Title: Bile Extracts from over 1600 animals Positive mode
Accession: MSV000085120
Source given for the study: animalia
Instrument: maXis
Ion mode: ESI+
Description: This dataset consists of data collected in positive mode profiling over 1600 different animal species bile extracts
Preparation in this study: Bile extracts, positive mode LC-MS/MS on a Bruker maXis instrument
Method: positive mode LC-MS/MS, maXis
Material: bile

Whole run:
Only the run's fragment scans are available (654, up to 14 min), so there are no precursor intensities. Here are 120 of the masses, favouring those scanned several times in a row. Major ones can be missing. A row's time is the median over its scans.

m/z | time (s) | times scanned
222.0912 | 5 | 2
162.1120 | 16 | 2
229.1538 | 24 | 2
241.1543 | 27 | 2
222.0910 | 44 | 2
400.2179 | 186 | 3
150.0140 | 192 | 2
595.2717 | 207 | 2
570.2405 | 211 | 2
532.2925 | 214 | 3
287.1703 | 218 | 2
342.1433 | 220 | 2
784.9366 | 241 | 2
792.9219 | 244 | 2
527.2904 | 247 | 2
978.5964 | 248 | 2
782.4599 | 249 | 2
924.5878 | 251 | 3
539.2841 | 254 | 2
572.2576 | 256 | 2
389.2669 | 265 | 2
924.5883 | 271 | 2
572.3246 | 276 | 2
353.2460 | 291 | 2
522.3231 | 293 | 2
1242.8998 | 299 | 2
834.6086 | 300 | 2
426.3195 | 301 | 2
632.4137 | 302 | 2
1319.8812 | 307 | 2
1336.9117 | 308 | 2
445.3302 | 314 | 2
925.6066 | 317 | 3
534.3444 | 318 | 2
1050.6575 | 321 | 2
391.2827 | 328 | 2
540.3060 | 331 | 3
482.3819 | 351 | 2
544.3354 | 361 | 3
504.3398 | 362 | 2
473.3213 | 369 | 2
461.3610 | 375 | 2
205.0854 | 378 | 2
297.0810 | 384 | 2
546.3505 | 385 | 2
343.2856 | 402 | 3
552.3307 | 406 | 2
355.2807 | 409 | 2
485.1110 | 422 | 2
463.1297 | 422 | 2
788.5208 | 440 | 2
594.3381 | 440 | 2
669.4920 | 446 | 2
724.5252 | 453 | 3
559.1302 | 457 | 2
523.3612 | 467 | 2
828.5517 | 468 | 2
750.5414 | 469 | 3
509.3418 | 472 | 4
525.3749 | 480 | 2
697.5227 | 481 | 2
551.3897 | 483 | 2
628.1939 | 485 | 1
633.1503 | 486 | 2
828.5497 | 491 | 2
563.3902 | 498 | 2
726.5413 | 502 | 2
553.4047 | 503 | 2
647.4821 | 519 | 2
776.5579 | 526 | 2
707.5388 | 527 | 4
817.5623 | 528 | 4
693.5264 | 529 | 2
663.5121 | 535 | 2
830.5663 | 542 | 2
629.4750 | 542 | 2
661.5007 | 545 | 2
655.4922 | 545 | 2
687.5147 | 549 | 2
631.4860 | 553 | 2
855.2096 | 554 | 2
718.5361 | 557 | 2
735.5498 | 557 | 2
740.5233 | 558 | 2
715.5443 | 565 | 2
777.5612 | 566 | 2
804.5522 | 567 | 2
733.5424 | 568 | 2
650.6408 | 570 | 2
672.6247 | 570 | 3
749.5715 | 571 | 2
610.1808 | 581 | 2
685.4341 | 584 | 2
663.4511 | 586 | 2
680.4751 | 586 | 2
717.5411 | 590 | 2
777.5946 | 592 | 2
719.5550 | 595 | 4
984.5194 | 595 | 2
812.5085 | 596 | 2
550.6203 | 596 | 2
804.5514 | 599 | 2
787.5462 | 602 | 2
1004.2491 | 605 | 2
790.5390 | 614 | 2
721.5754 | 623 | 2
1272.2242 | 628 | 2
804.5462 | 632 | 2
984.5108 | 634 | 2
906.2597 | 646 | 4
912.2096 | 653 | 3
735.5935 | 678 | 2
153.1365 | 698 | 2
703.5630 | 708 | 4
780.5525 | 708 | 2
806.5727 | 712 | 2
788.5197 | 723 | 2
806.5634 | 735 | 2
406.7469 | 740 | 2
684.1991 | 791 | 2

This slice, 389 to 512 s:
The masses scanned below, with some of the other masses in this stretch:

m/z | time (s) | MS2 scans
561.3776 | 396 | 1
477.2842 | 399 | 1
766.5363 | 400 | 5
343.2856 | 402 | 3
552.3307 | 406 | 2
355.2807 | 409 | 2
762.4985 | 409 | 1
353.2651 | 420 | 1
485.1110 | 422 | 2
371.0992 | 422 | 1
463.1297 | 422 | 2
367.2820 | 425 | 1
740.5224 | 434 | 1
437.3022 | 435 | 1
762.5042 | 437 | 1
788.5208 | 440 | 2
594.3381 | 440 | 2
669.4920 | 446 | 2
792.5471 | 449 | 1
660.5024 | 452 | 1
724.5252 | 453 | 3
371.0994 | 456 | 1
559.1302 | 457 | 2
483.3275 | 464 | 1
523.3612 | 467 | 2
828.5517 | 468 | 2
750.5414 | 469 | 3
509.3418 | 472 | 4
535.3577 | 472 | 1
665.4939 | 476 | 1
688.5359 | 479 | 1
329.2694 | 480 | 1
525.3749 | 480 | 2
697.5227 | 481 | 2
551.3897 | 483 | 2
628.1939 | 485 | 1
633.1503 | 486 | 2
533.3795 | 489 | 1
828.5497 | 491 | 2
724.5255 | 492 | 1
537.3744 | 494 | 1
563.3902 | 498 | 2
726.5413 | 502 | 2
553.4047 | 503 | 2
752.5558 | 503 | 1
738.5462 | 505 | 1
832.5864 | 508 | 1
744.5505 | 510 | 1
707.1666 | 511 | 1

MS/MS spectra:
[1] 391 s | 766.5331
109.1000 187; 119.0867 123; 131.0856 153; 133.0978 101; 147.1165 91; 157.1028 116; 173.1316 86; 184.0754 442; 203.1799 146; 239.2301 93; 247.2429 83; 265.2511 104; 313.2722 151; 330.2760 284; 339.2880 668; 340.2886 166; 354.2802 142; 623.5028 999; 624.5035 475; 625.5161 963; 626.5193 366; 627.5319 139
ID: The ion is C43H77NO8P+.
Peaks:
109.1000 C8H13+
119.0867 C9H11+
131.0856 C10H11+
147.1165 C11H15+
173.1316 C13H17+
184.0754 C12H10NO+
203.1799 C15H23+
247.2429 C18H31+
265.2511 C18H33O+
313.2722 C19H37O3+
339.2880 C21H39O3+
354.2802 C24H36NO+
627.5319 C41H71O4+

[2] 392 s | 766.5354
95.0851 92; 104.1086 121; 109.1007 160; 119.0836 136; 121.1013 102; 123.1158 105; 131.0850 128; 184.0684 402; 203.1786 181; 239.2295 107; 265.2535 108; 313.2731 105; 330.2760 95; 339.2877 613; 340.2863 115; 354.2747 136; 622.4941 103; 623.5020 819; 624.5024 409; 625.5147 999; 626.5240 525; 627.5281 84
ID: The ion is C43H77NO8P+. Class: Glycerophospholipids.
Peaks:
95.0851 C7H11+
109.1007 C8H13+
121.1013 C9H13+
123.1158 C9H15+
131.0850 C10H11+
203.1786 C15H23+
265.2535 C18H33O+
313.2731 C19H37O3+
339.2877 C21H39O3+
340.2863 C20H38NO3+
354.2747 C17H41NO4P+
622.4941 C37H69NO4P+
626.5240 C37H73NO4P+

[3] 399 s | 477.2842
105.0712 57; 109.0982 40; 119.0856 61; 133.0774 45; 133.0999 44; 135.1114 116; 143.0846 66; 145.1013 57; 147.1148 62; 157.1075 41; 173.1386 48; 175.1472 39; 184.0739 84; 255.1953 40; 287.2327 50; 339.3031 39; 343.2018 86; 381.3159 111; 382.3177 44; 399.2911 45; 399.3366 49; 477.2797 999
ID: Fragments with one fitting formula: 145.1013 C11H13+, 135.1114 C5H15N2O2+, 119.0856 C9H11+. No confident formula. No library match.

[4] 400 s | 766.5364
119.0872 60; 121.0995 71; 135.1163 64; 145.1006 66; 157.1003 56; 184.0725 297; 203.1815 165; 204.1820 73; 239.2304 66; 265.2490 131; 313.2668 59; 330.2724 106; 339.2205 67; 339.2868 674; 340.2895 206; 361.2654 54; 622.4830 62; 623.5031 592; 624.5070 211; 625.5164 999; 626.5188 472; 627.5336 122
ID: The ion is C43H77NO8P+.
Peaks:
121.0995 C9H13+
135.1163 C10H15+
145.1006 C11H13+
157.1003 C12H13+
184.0725 C5H15NO4P+
339.2868 C21H39O3+
627.5336 C41H71O4+

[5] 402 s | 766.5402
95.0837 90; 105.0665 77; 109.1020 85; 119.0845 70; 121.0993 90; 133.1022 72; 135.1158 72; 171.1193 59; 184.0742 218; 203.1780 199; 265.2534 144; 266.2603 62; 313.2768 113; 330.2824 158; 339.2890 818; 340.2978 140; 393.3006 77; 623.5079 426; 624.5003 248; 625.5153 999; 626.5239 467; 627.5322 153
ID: The ion is C43H77NO8P+.
Peaks:
109.1020 C8H13+
119.0845 C9H11+
133.1022 C10H13+
135.1158 C10H15+
203.1780 C15H23+
265.2534 C18H33O+
339.2890 C21H39O3+
340.2978 C24H38N+
393.3006 C24H41O4+
626.5239 C37H73NO4P+
627.5322 C41H71O4+

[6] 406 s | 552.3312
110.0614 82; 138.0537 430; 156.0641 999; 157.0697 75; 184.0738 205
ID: Tentative composition C26H51NO9P+. This scan alone may not settle the call.
Peaks:
138.0537 C7H8NO2+
156.0641 C7H10NO3+

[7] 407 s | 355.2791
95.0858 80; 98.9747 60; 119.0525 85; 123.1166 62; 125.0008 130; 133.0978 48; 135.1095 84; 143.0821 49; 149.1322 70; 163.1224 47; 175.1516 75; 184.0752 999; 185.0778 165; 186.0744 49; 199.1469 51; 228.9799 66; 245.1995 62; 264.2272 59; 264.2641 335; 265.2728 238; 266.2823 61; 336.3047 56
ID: Fragments with one fitting formula: 149.1322 C11H17+, 123.1166 C9H15+, 95.0858 C7H11+. No confident formula. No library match.

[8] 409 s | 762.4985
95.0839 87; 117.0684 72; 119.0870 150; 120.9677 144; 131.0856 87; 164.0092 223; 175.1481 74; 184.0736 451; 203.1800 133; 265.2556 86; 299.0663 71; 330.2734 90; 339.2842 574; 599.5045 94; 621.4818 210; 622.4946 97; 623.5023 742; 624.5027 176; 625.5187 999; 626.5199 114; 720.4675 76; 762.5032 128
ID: Tentative composition C41H74NNaO8P+. Another ion of the same compound would help confirm this.
Peaks:
120.9677 C2H2O4P+
131.0856 C10H11+
175.1481 C13H19+
203.1800 C15H23+
330.2734 C20H37NNaO+
339.2842 C19H40NaO3+
621.4818 C39H66NaO4+
625.5187 C39H70NaO4+
762.5032 C41H74NNaO8P+ precursor

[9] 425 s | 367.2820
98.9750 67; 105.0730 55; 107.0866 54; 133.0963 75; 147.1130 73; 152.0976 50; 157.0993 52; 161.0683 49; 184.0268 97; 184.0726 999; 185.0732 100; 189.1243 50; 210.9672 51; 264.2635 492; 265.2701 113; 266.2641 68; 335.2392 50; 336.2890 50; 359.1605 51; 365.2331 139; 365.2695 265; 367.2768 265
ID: Fragments with one fitting formula: 133.0963 C5H13N2O2+, 107.0866 C8H11+. No confident formula. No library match.

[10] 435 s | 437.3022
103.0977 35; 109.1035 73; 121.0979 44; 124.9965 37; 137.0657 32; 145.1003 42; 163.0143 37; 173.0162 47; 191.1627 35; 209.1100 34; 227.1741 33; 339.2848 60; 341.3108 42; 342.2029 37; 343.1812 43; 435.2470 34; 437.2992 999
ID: Tentative composition C27H42NaO3+. Another ion of the same compound would help confirm this.

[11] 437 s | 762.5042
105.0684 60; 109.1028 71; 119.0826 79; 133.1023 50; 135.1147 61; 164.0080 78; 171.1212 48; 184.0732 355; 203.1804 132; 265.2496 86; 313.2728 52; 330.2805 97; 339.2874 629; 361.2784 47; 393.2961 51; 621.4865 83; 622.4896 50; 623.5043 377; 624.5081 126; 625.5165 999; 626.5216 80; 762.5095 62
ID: Tentative composition C41H74NNaO8P+. Another ion of the same compound would help confirm this.
Peaks:
133.1023 C10H13+
164.0080 C2H8NNaO4P+
203.1804 C15H23+
265.2496 C16H34NaO+
313.2728 C19H37O3+
330.2805 C22H36NO+
625.5165 C39H70NaO4+
762.5095 C41H74NNaO8P+ precursor

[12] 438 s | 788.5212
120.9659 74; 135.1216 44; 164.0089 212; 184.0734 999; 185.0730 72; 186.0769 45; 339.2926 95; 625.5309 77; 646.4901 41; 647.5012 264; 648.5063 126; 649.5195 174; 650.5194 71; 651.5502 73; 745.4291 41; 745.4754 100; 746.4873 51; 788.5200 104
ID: Tentative composition C43H76NNaO8P+.
Peaks:
745.4754 C41H71NaO8P+ (loss of C2H5N)
788.5200 C43H76NNaO8P+ precursor

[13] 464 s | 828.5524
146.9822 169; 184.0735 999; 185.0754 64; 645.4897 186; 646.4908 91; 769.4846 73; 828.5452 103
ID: Tentative composition C46H80NNaO8P+.
Peaks:
146.9822 C2H5NaO4P+
828.5452 C46H80NNaO8P+ precursor

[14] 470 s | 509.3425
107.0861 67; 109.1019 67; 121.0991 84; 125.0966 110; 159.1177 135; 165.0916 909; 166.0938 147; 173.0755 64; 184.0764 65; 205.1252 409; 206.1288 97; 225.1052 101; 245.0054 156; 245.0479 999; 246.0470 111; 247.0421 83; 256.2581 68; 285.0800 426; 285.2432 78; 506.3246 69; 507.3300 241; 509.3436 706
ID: Fragments with one fitting formula: 159.1177 C12H15+, 109.1019 C8H13+, 107.0861 C8H11+. No confident formula. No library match.

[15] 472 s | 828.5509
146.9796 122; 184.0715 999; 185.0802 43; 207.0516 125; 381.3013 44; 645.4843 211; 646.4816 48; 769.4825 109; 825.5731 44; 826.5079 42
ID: Tentative composition C46H80NNaO8P+.
Peaks:
185.0802 C9H13O4+
381.3013 C23H41O4+
769.4825 C43H71NaO8P+ (loss of C3H9N)

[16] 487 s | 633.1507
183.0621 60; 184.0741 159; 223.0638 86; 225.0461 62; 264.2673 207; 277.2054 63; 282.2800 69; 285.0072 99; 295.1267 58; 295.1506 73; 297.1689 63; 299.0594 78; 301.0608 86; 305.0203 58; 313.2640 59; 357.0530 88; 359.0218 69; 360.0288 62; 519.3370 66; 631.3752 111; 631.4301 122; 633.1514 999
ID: Likely siloxane background ion. This scan alone may not settle the call.

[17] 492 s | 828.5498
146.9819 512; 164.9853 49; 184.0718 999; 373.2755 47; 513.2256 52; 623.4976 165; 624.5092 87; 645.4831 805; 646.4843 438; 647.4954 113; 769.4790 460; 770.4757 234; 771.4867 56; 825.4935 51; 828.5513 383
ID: Tentative composition C46H80NNaO8P+.
Peaks:
146.9819 C2H5NaO4P+
769.4790 C43H71NaO8P+ (loss of C3H9N)
770.4757 C42H70NNaO8P+ (loss of C4H10)
771.4867 C43H73NaO8P+ (loss of C3H7N)
828.5513 C46H80NNaO8P+ precursor

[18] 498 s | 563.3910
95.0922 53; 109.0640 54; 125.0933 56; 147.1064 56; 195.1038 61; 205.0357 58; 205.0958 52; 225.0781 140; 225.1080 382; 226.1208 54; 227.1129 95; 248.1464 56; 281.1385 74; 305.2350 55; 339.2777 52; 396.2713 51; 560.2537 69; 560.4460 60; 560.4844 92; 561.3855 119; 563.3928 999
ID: Tentative composition C31H56NaO7+. This scan alone may not settle the call.

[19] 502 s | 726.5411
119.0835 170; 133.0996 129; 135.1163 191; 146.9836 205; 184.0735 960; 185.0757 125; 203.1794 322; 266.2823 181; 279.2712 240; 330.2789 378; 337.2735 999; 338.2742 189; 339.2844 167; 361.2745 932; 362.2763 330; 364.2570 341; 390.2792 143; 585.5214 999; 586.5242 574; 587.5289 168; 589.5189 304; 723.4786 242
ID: The ion is C41H77NO7P+. Class: Glycerophospholipids.
Peaks:
133.0996 C10H13+
135.1163 C10H15+
146.9836 C4H4O4P+
184.0735 C5H15NO4P+
203.1794 C15H23+
266.2823 C18H36N+
330.2789 C22H36NO+
337.2735 C21H37O3+
361.2745 C23H37O3+
585.5214 C39H69O3+
589.5189 C38H69O4+

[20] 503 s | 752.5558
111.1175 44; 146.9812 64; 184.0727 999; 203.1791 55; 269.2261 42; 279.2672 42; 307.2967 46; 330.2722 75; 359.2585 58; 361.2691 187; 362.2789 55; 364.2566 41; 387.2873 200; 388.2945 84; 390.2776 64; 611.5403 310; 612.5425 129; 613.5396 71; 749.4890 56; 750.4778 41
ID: The ion is C43H79NO7P+.
Peaks:
111.1175 C8H15+
184.0727 C5H15NO4P+
203.1791 C15H23+
269.2261 C20H29+
279.2672 C19H35O+
307.2967 C21H39O+
359.2585 C23H35O3+
362.2789 C19H41NO3P+
387.2873 C25H39O3+
388.2945 C21H43NO3P+
611.5403 C41H71O3+

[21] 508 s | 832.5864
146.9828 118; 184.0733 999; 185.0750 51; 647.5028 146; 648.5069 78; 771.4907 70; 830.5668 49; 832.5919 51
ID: Lipid PC 40:7 (C48H82NO8P, [M+H]+); chains and positions are not fixed.
Peaks:
146.9828 C4H4O4P+
184.0733 C5H15NO4P+
832.5919 C48H83NO8P+ precursor

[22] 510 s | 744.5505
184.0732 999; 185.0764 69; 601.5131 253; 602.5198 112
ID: The ion is C41H79NO8P+.
Peaks:
184.0732 C5H15NO4P+

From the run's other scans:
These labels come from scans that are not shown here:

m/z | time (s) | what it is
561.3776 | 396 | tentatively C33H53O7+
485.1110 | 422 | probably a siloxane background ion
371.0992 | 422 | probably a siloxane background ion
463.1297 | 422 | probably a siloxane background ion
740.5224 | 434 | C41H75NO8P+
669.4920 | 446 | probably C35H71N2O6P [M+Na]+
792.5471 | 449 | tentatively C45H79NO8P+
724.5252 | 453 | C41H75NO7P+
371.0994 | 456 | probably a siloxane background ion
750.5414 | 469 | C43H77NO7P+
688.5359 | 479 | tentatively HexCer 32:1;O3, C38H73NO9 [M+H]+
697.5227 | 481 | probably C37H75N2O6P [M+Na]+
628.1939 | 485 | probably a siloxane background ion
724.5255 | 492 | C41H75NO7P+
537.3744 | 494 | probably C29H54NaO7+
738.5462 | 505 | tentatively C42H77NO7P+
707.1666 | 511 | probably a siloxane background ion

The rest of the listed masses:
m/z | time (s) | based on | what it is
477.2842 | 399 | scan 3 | not assigned
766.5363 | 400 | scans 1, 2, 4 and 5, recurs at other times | C43H77NO8P+ (perhaps background, or a peak's tail)
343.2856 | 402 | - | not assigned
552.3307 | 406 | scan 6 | tentatively C26H51NO9P+
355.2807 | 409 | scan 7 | not assigned
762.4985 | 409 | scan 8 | tentatively C41H74NNaO8P+
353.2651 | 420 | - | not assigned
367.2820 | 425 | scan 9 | not assigned
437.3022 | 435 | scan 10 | tentatively C27H42NaO3+
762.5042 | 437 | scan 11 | tentatively C41H74NNaO8P+
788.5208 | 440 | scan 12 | tentatively C43H76NNaO8P+
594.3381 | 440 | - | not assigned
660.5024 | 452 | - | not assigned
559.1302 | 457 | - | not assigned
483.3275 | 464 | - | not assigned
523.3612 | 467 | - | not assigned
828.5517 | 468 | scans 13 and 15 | tentatively C46H80NNaO8P+
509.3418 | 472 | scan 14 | not assigned
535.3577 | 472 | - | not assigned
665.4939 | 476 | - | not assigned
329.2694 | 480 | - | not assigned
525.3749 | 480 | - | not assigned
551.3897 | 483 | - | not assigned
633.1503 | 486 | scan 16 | probably a siloxane background ion
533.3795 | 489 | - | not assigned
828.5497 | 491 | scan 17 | tentatively C46H80NNaO8P+
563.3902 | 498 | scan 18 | tentatively C31H56NaO7+
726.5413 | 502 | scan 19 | C41H77NO7P+
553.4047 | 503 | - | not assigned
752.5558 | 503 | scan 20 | C43H79NO7P+
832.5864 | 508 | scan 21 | PC 40:7, C48H82NO8P [M+H]+
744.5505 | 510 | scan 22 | C41H79NO8P+